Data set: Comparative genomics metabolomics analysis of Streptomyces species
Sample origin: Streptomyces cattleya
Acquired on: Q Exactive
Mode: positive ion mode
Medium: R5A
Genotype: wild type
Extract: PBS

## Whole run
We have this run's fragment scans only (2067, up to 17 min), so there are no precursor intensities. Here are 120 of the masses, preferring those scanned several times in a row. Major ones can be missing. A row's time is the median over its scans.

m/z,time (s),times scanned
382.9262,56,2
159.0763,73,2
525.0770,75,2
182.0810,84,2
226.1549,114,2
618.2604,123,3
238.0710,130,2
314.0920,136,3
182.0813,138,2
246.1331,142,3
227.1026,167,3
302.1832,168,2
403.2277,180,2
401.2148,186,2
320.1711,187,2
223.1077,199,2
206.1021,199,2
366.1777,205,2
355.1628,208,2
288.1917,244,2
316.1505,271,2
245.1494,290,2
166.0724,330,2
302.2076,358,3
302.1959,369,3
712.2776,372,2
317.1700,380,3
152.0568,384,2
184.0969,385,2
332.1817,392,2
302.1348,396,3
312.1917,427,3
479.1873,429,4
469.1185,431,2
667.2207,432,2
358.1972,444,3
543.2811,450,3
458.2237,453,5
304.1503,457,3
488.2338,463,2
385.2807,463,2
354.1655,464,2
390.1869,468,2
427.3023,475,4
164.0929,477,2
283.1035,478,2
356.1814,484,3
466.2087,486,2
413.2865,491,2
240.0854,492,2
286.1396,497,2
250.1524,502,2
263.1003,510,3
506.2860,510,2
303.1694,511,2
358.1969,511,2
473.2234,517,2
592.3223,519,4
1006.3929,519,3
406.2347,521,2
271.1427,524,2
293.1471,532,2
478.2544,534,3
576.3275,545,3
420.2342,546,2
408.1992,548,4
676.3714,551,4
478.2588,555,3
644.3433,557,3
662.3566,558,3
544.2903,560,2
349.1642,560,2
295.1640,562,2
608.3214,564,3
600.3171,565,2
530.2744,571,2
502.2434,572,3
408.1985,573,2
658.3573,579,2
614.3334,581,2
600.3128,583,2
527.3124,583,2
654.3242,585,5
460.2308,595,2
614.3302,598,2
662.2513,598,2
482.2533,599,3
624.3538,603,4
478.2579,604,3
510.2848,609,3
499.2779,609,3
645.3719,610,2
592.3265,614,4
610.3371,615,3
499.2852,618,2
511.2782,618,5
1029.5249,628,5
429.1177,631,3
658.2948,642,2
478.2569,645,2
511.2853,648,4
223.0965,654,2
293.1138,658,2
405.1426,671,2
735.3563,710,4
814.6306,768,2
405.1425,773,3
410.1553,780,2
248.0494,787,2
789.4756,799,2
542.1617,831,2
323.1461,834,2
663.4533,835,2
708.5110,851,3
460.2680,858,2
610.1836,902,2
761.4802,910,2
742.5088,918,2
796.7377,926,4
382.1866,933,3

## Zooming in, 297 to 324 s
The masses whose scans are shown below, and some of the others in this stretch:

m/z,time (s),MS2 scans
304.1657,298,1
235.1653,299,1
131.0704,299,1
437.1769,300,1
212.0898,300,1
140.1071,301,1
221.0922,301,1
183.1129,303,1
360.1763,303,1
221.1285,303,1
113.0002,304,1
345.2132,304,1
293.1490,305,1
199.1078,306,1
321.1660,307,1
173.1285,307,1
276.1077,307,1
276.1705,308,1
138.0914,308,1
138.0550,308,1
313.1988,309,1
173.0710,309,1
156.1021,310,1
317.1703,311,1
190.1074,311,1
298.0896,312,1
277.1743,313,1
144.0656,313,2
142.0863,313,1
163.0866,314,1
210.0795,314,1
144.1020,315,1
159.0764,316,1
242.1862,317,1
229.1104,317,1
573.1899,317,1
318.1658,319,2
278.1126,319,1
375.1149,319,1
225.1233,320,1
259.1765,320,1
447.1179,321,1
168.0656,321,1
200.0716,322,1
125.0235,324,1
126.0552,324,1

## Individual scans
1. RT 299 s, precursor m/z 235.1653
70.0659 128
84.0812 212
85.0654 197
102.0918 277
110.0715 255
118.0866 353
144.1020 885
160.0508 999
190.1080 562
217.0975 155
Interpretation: Best ion formula, uncertain: C10H23N2O4+.
Assigned peaks: m/z 190.1080 C8H16NO4+ (loss of C2H7N); m/z 144.1020 C7H14NO2+ (loss of C3H9NO2); m/z 118.0866 C5H12NO2+; m/z 102.0918 C5H12NO+; m/z 85.0654 C5H9O+; m/z 84.0812 C5H10N+; m/z 70.0659 C4H8N+

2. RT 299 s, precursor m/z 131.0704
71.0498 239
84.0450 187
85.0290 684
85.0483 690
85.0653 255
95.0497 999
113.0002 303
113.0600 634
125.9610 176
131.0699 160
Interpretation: Ion C6H11O3+, likely [M+H]+ of C6H10O3; structure open.
Assigned peaks: m/z 131.0699 precursor; m/z 113.0600 C6H9O2+ (loss of H2O); m/z 95.0497 C6H7O+ (loss of 2 H2O); m/z 85.0653 C5H9O+ (loss of CH2O2); m/z 85.0290 C4H5O2+ (loss of C2H6O); m/z 71.0498 C4H7O+ (loss of C2H4O2)

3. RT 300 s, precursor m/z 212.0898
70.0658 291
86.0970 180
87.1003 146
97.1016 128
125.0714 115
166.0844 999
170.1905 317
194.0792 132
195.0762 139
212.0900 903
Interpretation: Best ion formula, uncertain: C8H15NNaO4+. The call may need more than this one scan.
Assigned peaks: m/z 212.0900 precursor; m/z 194.0792 C8H13NNaO3+ (loss of H2O); m/z 166.0844 C7H13NNaO2+ (loss of CH2O2); m/z 97.1016 C7H13+; m/z 86.0970 C5H12N+; m/z 70.0658 C4H8N+

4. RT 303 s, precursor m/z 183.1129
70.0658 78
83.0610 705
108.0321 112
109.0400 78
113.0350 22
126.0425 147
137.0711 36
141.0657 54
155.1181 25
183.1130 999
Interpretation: Ion C9H15N2O2+, likely [M+H]+ of C9H14N2O2; structure open.
Assigned peaks: m/z 183.1130 precursor; m/z 141.0657 C6H9N2O2+ (loss of C3H6); m/z 137.0711 C7H9N2O+ (loss of C2H6O); m/z 126.0425 C5H6N2O2+•; m/z 109.0400 C5H5N2O+ (loss of C4H10O); m/z 108.0321 C5H4N2O+•; m/z 83.0610 C4H7N2+; m/z 70.0658 C4H8N+

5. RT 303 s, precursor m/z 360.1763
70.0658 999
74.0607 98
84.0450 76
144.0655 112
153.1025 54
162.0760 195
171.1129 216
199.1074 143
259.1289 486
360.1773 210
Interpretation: Ion C15H26N3O7+, likely [M+H]+ of C15H25N3O7; structure open.
Assigned peaks: m/z 360.1773 precursor; m/z 259.1289 C11H19N2O5+; m/z 199.1074 C9H15N2O3+; m/z 171.1129 C8H15N2O2+; m/z 162.0760 C6H12NO4+; m/z 153.1025 C8H13N2O+; m/z 144.0655 C6H10NO3+; m/z 84.0450 C4H6NO+; m/z 74.0607 C3H8NO+; m/z 70.0658 C4H8N+

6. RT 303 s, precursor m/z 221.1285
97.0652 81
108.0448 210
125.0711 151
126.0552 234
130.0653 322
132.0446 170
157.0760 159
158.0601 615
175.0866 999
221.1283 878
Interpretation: Ion C12H17N2O2+, likely [M+H]+ of C12H16N2O2; structure open.
Assigned peaks: m/z 221.1283 precursor; m/z 175.0866 C10H11N2O+ (loss of C2H6O); m/z 158.0601 C10H8NO+; m/z 157.0760 C10H9N2+; m/z 132.0446 C8H6NO+ (loss of C4H11NO); m/z 130.0653 C9H8N+ (loss of C3H9NO2); m/z 126.0552 C6H8NO2+ (loss of C6H9N); m/z 125.0711 C6H9N2O+ (loss of C6H8O); m/z 108.0448 C6H6NO+; m/z 97.0652 C6H9O+

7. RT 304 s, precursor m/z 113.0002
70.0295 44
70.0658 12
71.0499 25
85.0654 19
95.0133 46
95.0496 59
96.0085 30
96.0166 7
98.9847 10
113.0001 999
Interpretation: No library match. No confident formula.

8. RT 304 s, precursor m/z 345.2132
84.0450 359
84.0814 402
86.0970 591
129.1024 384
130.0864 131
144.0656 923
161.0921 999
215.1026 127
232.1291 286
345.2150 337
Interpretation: Ion C15H29N4O5+, likely [M+H]+ of C15H28N4O5; structure open.
Assigned peaks: m/z 345.2150 precursor; m/z 232.1291 C9H18N3O4+; m/z 215.1026 C9H15N2O4+; m/z 161.0921 C6H13N2O3+; m/z 144.0656 C6H10NO3+; m/z 130.0864 C6H12NO2+; m/z 129.1024 C6H13N2O+; m/z 86.0970 C5H12N+; m/z 84.0814 C5H10N+; m/z 84.0450 C4H6NO+

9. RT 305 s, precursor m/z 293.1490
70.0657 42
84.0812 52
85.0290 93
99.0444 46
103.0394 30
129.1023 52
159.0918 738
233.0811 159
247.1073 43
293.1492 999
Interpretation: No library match. Candidate ion formulas, none certain: C15H21N2O4+, score 0.40. Fragments with one fitting formula: 159.0918 C10H11N2+, 129.1023 C6H13N2O+, 99.0444 C5H7O2+, 85.0290 C4H5O2+, 84.0812 C5H10N+, 70.0657 C4H8N+. Often a marker: 159.0918 (tryptophan immonium); isomers are possible.

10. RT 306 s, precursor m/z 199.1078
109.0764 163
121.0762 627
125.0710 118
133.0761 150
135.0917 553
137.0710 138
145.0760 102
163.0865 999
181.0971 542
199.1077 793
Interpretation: Ion C9H15N2O3+, likely [M+H]+ of C9H14N2O3; structure open. Likely class: Diazines.
Possible structures for C9H14N2O3 [M+H]+ (probability): 2-Methyl-3-(2',3',4'-trihydroxybutyl)pyrazine, Cc1nccnc1CC(O)C(O)CO: 0.26; 4-(6-methylpyrazin-2-yl)butane-1,2,3-triol, Cc1cncc(CC(O)C(O)CO)n1: 0.22; not listed: 0.52
Assigned peaks: m/z 199.1077 precursor; m/z 181.0971 C9H13N2O2+ (loss of H2O); m/z 163.0865 C9H11N2O+ (loss of 2 H2O); m/z 145.0760 C9H9N2+ (loss of 3 H2O); m/z 137.0710 C7H9N2O+ (loss of C2H6O2); m/z 135.0917 C8H11N2+ (loss of CH2O2 + H2O); m/z 133.0761 C8H9N2+; m/z 125.0710 C6H9N2O+ (loss of C3H6O2); m/z 121.0762 C7H9N2+ (loss of C2H6O3); m/z 109.0764 C6H9N2+ (loss of C3H6O3)

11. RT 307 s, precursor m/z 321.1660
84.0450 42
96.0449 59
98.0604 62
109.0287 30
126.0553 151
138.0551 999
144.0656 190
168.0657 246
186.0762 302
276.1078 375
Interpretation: The ion is C13H25N2O7+.
Assigned peaks: m/z 276.1078 C11H18NO7+ (loss of C2H7N); m/z 186.0762 C8H12NO4+; m/z 168.0657 C8H10NO3+; m/z 144.0656 C6H10NO3+; m/z 138.0551 C7H8NO2+; m/z 126.0553 C6H8NO2+; m/z 98.0604 C5H8NO+; m/z 96.0449 C5H6NO+; m/z 84.0450 C4H6NO+

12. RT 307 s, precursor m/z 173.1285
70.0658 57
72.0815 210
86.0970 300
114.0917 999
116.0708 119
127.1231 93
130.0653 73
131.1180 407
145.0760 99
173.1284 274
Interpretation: Formula C8H16N2O2, ion [M+H]+. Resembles N-(4-acetamidobutyl)acetamide (CC(=O)NCCCCNC(C)=O) but not peak for peak; possibly an isomer. (Organic acids and derivatives / Carboxylic acids and derivatives).
Assigned peaks: m/z 173.1284 precursor; m/z 131.1180 C6H15N2O+ (loss of C2H2O); m/z 116.0708 C5H10NO2+ (loss of C3H7N); m/z 114.0917 C6H12NO+ (loss of C2H5NO); m/z 86.0970 C5H12N+ (loss of C3H5NO2); m/z 72.0815 C4H10N+; m/z 70.0658 C4H8N+

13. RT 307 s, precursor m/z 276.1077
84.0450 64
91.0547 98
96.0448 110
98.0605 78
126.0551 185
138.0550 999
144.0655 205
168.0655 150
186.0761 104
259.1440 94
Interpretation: The ion is C11H18NO7+. Likely class: Organooxygen compounds.
Assigned peaks: m/z 186.0761 C8H12NO4+ (loss of C3H6O3); m/z 168.0655 C8H10NO3+; m/z 144.0655 C6H10NO3+; m/z 138.0550 C7H8NO2+; m/z 126.0551 C6H8NO2+; m/z 98.0605 C5H8NO+; m/z 96.0448 C5H6NO+; m/z 91.0547 C7H7+; m/z 84.0450 C4H6NO+

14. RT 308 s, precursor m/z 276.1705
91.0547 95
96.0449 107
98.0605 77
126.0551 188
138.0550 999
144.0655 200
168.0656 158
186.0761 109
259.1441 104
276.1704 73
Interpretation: Ion C15H22N3O2+, likely [M+H]+ of C15H21N3O2; structure open. Likely class: Carboxylic acids and derivatives. A better scan would help confirm this.
Possible structures for C15H21N3O2 [M+H]+ (probability): 3-(4-aminobutyl)-6-benzylpiperazine-2,5-dione, NCCCCC1NC(=O)C(Cc2ccccc2)NC1=O: 0.14; CC(C)(N)CC1NC(=O)C(Cc2ccccc2)NC1=O (in silico): 0.04; not listed: 0.82
Assigned peaks: m/z 276.1704 precursor; m/z 259.1441 C15H19N2O2+ (loss of NH3); m/z 138.0550 C7H8NO2+; m/z 126.0551 C6H8NO2+; m/z 98.0605 C5H8NO+; m/z 96.0449 C5H6NO+; m/z 91.0547 C7H7+

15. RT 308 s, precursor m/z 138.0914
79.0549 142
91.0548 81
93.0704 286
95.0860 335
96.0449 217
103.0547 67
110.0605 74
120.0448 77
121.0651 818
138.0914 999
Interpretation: The ion is C8H12NO+.
Assigned peaks: m/z 138.0914 precursor; m/z 121.0651 C8H9O+ (loss of NH3); m/z 110.0605 C6H8NO+ (loss of C2H4); m/z 103.0547 C8H7+ (loss of H2O + NH3); m/z 96.0449 C5H6NO+ (loss of C3H6); m/z 95.0860 C7H11+ (loss of HNCO); m/z 93.0704 C7H9+ (loss of CH3NO); m/z 91.0548 C7H7+ (loss of CH5NO); m/z 79.0549 C6H7+ (loss of C2H5NO)

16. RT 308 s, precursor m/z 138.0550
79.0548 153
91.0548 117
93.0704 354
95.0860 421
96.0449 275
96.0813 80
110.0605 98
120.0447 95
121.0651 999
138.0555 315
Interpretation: The ion is C7H8NO2+. Possibly formed in the source.

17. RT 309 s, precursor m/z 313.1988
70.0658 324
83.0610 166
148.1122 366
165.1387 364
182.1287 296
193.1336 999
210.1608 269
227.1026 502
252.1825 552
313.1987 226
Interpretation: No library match. No confident formula. Fragments with one fitting formula: 165.1387 C10H17N2+, 148.1122 C10H14N+, 83.0610 C4H7N2+, 70.0658 C4H8N+. Often a marker: 70.0658 (proline immonium); isomers are possible.

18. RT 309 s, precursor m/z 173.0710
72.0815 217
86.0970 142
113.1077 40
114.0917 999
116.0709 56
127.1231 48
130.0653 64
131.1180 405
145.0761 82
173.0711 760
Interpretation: Best ion formula, uncertain: C10H9N2O+. Another ion of the same compound would help confirm this. Much of the strong signal is not assigned to this ion.

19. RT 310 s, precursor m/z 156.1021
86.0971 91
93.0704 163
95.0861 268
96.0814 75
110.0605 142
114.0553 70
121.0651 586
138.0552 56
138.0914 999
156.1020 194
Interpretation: The ion is C8H14NO2+.
Assigned peaks: m/z 156.1020 precursor; m/z 138.0914 C8H12NO+ (loss of H2O); m/z 121.0651 C8H9O+ (loss of H2O + NH3); m/z 114.0553 C5H8NO2+ (loss of C3H6); m/z 110.0605 C6H8NO+ (loss of C2H6O); m/z 96.0814 C6H10N+ (loss of C2H4O2); m/z 95.0861 C7H11+ (loss of CH3NO2); m/z 93.0704 C7H9+ (loss of CH5NO2); m/z 86.0971 C5H12N+ (loss of C3H2O2)

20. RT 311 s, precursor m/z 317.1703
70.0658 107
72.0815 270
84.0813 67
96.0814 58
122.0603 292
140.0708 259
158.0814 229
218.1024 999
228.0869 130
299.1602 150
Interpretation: Best ion formula, uncertain: C14H25N2O6+.
Assigned peaks: m/z 299.1602 C14H23N2O5+ (loss of H2O); m/z 228.0869 C10H14NO5+ (loss of C4H11NO); m/z 218.1024 C9H16NO5+ (loss of C5H9NO); m/z 158.0814 C7H12NO3+; m/z 140.0708 C7H10NO2+; m/z 122.0603 C7H8NO+; m/z 96.0814 C6H10N+; m/z 84.0813 C5H10N+; m/z 72.0815 C4H10N+; m/z 70.0658 C4H8N+

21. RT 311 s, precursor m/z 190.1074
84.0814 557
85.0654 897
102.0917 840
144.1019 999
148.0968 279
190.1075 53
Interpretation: The ion is C8H16NO4+.
Assigned peaks: m/z 190.1075 precursor; m/z 148.0968 C6H14NO3+ (loss of C2H2O); m/z 144.1019 C7H14NO2+ (loss of CH2O2); m/z 102.0917 C5H12NO+ (loss of C3H4O3); m/z 85.0654 C5H9O+; m/z 84.0814 C5H10N+

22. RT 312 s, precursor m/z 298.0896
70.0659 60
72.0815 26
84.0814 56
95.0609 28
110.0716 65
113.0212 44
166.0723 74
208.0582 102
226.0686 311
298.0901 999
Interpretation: Ion C11H17NNaO7+, likely [M+Na]+ of C11H17NO7; structure open.
Possible structures for C11H17NO7 [M+Na]+ (probability): CC(O)=NC1C2OCC(O2)C(O)C1OC(C)C(=O)O: 0.27; CC(=O)NC1C2COC(O2)C(O)C1OC(C)C(=O)O: 0.08; C=CC(=O)N(C(C)=O)C1C(O)OC(CO)C(O)C1O: 0.06; not listed: 0.59
Assigned peaks: m/z 298.0901 precursor; m/z 226.0686 C8H13NNaO5+ (loss of C3H4O2); m/z 208.0582 C8H11NNaO4+ (loss of C3H6O3); m/z 166.0723 C5H12NO5+; m/z 113.0212 C3H6NaO3+; m/z 84.0814 C5H10N+; m/z 72.0815 C4H10N+; m/z 70.0659 C4H8N+

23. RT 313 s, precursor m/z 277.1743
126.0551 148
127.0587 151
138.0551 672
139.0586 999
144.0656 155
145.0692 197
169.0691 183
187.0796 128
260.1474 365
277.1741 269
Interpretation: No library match. No confident formula. Precursor loses NH3 to 260.1474. Fragments with one fitting formula: 144.0656 C6H10NO3+.

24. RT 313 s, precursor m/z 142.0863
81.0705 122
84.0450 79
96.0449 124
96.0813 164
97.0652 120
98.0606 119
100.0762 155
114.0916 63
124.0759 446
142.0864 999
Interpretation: The ion is C7H12NO2+.
Assigned peaks: m/z 142.0864 precursor; m/z 124.0759 C7H10NO+ (loss of H2O); m/z 114.0916 C6H12NO+ (loss of CO); m/z 100.0762 C5H10NO+ (loss of C2H2O); m/z 98.0606 C5H8NO+ (loss of C2H4O); m/z 97.0652 C6H9O+ (loss of CH3NO); m/z 96.0813 C6H10N+ (loss of CH2O2); m/z 96.0449 C5H6NO+ (loss of C2H6O); m/z 84.0450 C4H6NO+ (loss of C3H6O); m/z 81.0705 C6H9+ (loss of CH3NO2)

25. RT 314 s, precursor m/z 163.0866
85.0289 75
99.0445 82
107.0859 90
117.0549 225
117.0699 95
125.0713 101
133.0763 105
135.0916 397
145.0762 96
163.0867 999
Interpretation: Best ion formula, uncertain: C9H11N2O+.
Assigned peaks: m/z 163.0867 precursor; m/z 145.0762 C9H9N2+ (loss of H2O); m/z 135.0916 C8H11N2+ (loss of CO); m/z 133.0763 C8H9N2+ (loss of CH2O); m/z 125.0713 C6H9N2O+ (loss of C3H2); m/z 107.0859 C8H11+ (loss of CN2O)

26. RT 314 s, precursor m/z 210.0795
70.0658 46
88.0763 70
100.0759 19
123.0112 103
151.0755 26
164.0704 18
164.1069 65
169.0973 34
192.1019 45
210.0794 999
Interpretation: [M+H]+ of C7H15NO4S; probably 3[N-Morpholino]propane sulfonic acid, O=S(=O)(O)CCCN1CCOCC1 or a near isomer.
Possible structures (probability): 3[N-Morpholino]propane sulfonic acid, O=S(=O)(O)CCCN1CCOCC1 as [M+H]+: 0.33; 3-[bis(2-hydroxyethyl)amino]propane-1-sulfonic acid, O=S(=O)(O)CCCN(CCO)CCO as [M+H-H2O]+: 0.04; not listed: 0.63
Assigned peaks: m/z 210.0794 precursor; m/z 123.0112 C3H7O3S+ (loss of C4H9NO); m/z 100.0759 C5H10NO+; m/z 88.0763 C4H10NO+; m/z 70.0658 C4H8N+

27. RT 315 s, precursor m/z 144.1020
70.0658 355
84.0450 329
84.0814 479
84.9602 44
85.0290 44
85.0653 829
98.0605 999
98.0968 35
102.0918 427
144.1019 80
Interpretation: The ion is C7H14NO2+.
Assigned peaks: m/z 144.1019 precursor; m/z 102.0918 C5H12NO+ (loss of C2H2O); m/z 98.0605 C5H8NO+ (loss of C2H6O); m/z 85.0653 C5H9O+ (loss of C2H5NO); m/z 85.0290 C4H5O2+ (loss of C3H9N); m/z 84.0814 C5H10N+ (loss of C2H4O2); m/z 84.0450 C4H6NO+ (loss of C3H8O); m/z 70.0658 C4H8N+ (loss of C3H6O2)

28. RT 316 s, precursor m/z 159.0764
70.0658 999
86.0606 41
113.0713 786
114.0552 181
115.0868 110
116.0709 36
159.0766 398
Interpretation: Ion C6H11N2O3+, likely [M+H]+ of C6H10N2O3; structure open. Likely class: Carboxylic acids and derivatives.
Possible structures for C6H10N2O3 [M+H]+ (probability): NC(CCCN=C=O)C(=O)O (in silico): 0.09; 2-oxo-1,3-diazepane-4-carboxylic acid, O=C1NCCCC(C(=O)O)N1: 0.07; not listed: 0.84
Assigned peaks: m/z 159.0766 precursor; m/z 115.0868 C5H11N2O+ (loss of CO2); m/z 114.0552 C5H8NO2+ (loss of CH3NO); m/z 113.0713 C5H9N2O+ (loss of CH2O2); m/z 86.0606 C4H8NO+ (loss of C2H3NO2); m/z 70.0658 C4H8N+ (loss of C2H3NO3)

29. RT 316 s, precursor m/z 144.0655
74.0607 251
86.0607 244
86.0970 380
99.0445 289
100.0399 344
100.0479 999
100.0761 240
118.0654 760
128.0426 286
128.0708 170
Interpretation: The ion is C6H10NO3+. Much of the strong signal is not assigned to this ion.

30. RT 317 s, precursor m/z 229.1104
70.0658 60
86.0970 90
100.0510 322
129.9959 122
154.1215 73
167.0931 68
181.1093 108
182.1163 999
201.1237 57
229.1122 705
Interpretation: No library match. No confident formula. Fragments with one fitting formula: 167.0931 C7H11N4O+, 100.0510 C3H6N3O+, 86.0970 C5H12N+, 70.0658 C4H8N+.

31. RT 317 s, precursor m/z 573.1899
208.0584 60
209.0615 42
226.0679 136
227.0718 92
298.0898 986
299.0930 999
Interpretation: Best ion formula, uncertain: C22H34N2NaO14+. Another ion of the same compound would help confirm this.
Assigned peaks: m/z 299.0930 C17H15O5+; m/z 298.0898 C11H17NNaO7+; m/z 208.0584 C8H11NNaO4+

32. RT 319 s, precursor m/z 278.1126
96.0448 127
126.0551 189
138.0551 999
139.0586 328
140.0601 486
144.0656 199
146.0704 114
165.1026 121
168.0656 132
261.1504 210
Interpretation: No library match. No confident formula. Precursor loses C5H8O4 to 146.0704. Fragments with one fitting formula: 168.0656 C8H10NO3+, 165.1026 C9H13N2O+, 144.0656 C6H10NO3+, 138.0551 C7H8NO2+, 126.0551 C6H8NO2+, 96.0448 C5H6NO+.

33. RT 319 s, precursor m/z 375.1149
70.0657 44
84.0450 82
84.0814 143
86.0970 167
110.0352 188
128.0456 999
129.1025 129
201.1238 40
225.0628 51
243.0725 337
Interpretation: Tentatively Nc1c(C(=O)NC(CC(=O)O)C(=O)O)ncn1C1OC(CO)C(O)C1O (C13H18N4O9, [M+H]+).
Possible structures for C13H18N4O9 [M+H]+ (probability): Nc1c(C(=O)NC(CC(=O)O)C(=O)O)ncn1C1OC(CO)C(O)C1O: 0.64; not listed: 0.36
Assigned peaks: m/z 243.0725 C8H11N4O5+; m/z 225.0628 C8H9N4O4+; m/z 129.1025 C6H13N2O+; m/z 128.0456 C4H6N3O2+; m/z 110.0352 C4H4N3O+; m/z 86.0970 C5H12N+; m/z 84.0814 C5H10N+; m/z 84.0450 C4H6NO+; m/z 70.0657 C4H8N+

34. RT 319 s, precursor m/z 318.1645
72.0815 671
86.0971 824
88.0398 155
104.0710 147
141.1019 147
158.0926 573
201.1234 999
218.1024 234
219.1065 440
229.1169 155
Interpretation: Best ion formula, uncertain: C13H24N3O6+. A better scan would help confirm this.
Assigned peaks: m/z 218.1024 C9H16NO5+; m/z 201.1234 C9H17N2O3+; m/z 158.0926 C6H12N3O2+; m/z 141.1019 C7H13N2O+; m/z 104.0710 C4H10NO2+; m/z 88.0398 C3H6NO2+; m/z 86.0971 C5H12N+; m/z 72.0815 C4H10N+

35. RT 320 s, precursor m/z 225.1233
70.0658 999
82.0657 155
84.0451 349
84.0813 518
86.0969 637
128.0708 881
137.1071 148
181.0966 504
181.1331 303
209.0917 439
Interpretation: Ion C11H17N2O3+, likely [M+H]+ of C11H16N2O3; structure open.
Assigned peaks: m/z 209.0917 C10H13N2O3+ (loss of CH4); m/z 181.1331 C10H17N2O+ (loss of CO2); m/z 181.0966 C9H13N2O2+ (loss of C2H4O); m/z 137.1071 C8H13N2+ (loss of C3H4O3); m/z 128.0708 C6H10NO2+ (loss of C5H7NO); m/z 86.0969 C5H12N+; m/z 84.0813 C5H10N+; m/z 84.0451 C4H6NO+; m/z 82.0657 C5H8N+; m/z 70.0658 C4H8N+

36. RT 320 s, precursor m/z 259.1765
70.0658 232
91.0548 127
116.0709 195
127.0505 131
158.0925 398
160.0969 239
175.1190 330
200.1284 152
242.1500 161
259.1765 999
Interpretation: Ion C11H23N4O3+, likely [M+H]+ of C11H22N4O3; structure open.
Possible structures for C11H22N4O3 [M+H]+ (probability): CC(C)CC(=O)NC(CCCNC(=N)N)C(=O)O (in silico): 0.13; Arg-C5:0, CCCCC(=O)NC(CCCNC(=N)N)C(=O)O (in silico): 0.06; not listed: 0.81
Assigned peaks: m/z 259.1765 precursor; m/z 242.1500 C11H20N3O3+ (loss of NH3); m/z 200.1284 C10H18NO3+ (loss of CH5N3); m/z 175.1190 C6H15N4O2+ (loss of C5H8O); m/z 160.0969 C7H14NO3+ (loss of C4H9N3); m/z 158.0925 C6H12N3O2+; m/z 127.0505 C5H7N2O2+; m/z 116.0709 C5H10NO2+; m/z 91.0548 C7H7+; m/z 70.0658 C4H8N+

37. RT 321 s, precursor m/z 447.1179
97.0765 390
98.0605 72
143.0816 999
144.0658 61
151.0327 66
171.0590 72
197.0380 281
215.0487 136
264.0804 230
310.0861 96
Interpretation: Tentatively Cephamycin C, COC1(NC(=O)CCCC(N)C(=O)O)C(=O)N2C(C(=O)O)=C(COC(N)=O)CSC21 (C16H22N4O9S, [M+H]+).
Possible structures for C16H22N4O9S [M+H]+ (probability): Cephamycin C, COC1(NC(=O)CCCC(N)C(=O)O)C(=O)N2C(C(=O)O)=C(COC(N)=O)CSC21: 0.69; not listed: 0.31
Assigned peaks: m/z 310.0861 C13H16N3O4S+; m/z 264.0804 C12H14N3O2S+; m/z 171.0590 C7H11N2OS+; m/z 151.0327 C7H7N2S+; m/z 144.0658 C6H10NO3+; m/z 143.0816 C6H11N2O2+; m/z 98.0605 C5H8NO+; m/z 97.0765 C5H9N2+

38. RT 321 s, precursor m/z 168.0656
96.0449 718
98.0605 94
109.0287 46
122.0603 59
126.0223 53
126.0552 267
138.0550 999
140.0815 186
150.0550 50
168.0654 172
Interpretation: Level 3: related to the [M+H-2H2O]+ ion of N-acetylglucosamine, CC(=O)NC1C(O)OC(CO)C(O)C1O, with -H2O (-18.0106 Da). Ion formula C8H10NO3+. Treat the relationship as a lead only.
Assigned peaks: m/z 168.0654 precursor; m/z 150.0550 C8H8NO2+ (loss of H2O); m/z 138.0550 C7H8NO2+ (loss of CH2O); m/z 126.0552 C6H8NO2+ (loss of C2H2O); m/z 109.0287 C6H5O2+ (loss of C2H5NO); m/z 98.0605 C5H8NO+ (loss of C3H2O2); m/z 96.0449 C5H6NO+ (loss of C3H4O2)

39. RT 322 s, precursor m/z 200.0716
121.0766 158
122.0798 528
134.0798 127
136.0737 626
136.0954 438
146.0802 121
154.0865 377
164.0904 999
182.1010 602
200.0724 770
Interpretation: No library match. No confident formula. Fragments with one fitting formula: 121.0766 C7H9N2+.

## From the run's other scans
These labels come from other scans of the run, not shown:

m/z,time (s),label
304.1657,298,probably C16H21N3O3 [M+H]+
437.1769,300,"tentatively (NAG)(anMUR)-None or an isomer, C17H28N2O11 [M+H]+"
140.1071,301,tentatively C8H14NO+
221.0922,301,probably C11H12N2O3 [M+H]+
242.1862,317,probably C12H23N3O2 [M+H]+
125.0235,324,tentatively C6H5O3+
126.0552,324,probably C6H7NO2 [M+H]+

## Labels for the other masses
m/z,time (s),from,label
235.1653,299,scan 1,tentatively C10H23N2O4+
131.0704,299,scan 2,probably C6H10O3 [M+H]+
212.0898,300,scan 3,tentatively C8H15NNaO4+
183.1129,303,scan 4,probably C9H14N2O2 [M+H]+
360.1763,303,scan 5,probably C15H25N3O7 [M+H]+
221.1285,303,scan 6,probably C12H16N2O2 [M+H]+
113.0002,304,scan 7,unlabelled
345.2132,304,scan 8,probably C15H28N4O5 [M+H]+
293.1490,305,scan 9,unlabelled
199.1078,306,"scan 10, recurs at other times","probably C9H14N2O3 [M+H]+ (perhaps background, or a peak's tail)"
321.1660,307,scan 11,C13H25N2O7+
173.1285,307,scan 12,"tentatively N-(4-acetamidobutyl)acetamide or an isomer, C8H16N2O2 [M+H]+"
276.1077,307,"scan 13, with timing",probably [M+H]+ of the molecule that gives 298.0896 (C11H17NO7)
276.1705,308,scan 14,probably C15H21N3O2 [M+H]+
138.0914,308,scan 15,C8H12NO+
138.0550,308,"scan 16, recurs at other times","probably C7H8NO2+ (perhaps background, or a peak's tail)"
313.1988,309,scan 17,unlabelled
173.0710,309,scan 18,tentatively C10H9N2O+ (the spectrum may be mixed)
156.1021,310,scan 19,C8H14NO2+
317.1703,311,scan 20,tentatively C14H25N2O6+
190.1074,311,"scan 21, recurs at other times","C8H16NO4+ (perhaps background, or a peak's tail)"
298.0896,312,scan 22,probably C11H17NO7 [M+Na]+
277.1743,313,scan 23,unlabelled
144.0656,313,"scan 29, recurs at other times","probably C6H10NO3+ (the spectrum may be mixed) (perhaps background, or a peak's tail)"
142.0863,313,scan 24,C7H12NO2+
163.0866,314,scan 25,tentatively C9H11N2O+
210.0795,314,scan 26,"likely 3[N-Morpholino]propane sulfonic acid or an isomer, C7H15NO4S [M+H]+, usually a lab contaminant"
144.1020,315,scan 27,C7H14NO2+
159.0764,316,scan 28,probably C6H10N2O3 [M+H]+
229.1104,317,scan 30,unlabelled
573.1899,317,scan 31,tentatively C22H34N2NaO14+
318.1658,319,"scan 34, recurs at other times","tentatively C13H24N3O6+ (perhaps background, or a peak's tail)"
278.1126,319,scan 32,unlabelled
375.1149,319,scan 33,"tentatively Nc1c(C(=O)NC(CC(=O)O)C(=O)O)ncn1C1OC(CO)C(O)C1O, C13H18N4O9 [M+H]+"
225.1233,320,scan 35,probably C11H16N2O3 [M+H]+
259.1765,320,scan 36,probably C11H22N4O3 [M+H]+
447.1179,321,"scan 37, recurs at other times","tentatively Cephamycin C, C16H22N4O9S [M+H]+ (perhaps background, or a peak's tail)"
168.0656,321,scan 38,C8H10NO3+
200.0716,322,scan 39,unlabelled

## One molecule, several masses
- At 312 s, 2 masses probably come from one molecule, C11H17NO7: 298.0896 [M+Na]+ and 276.1077 [M+H]+.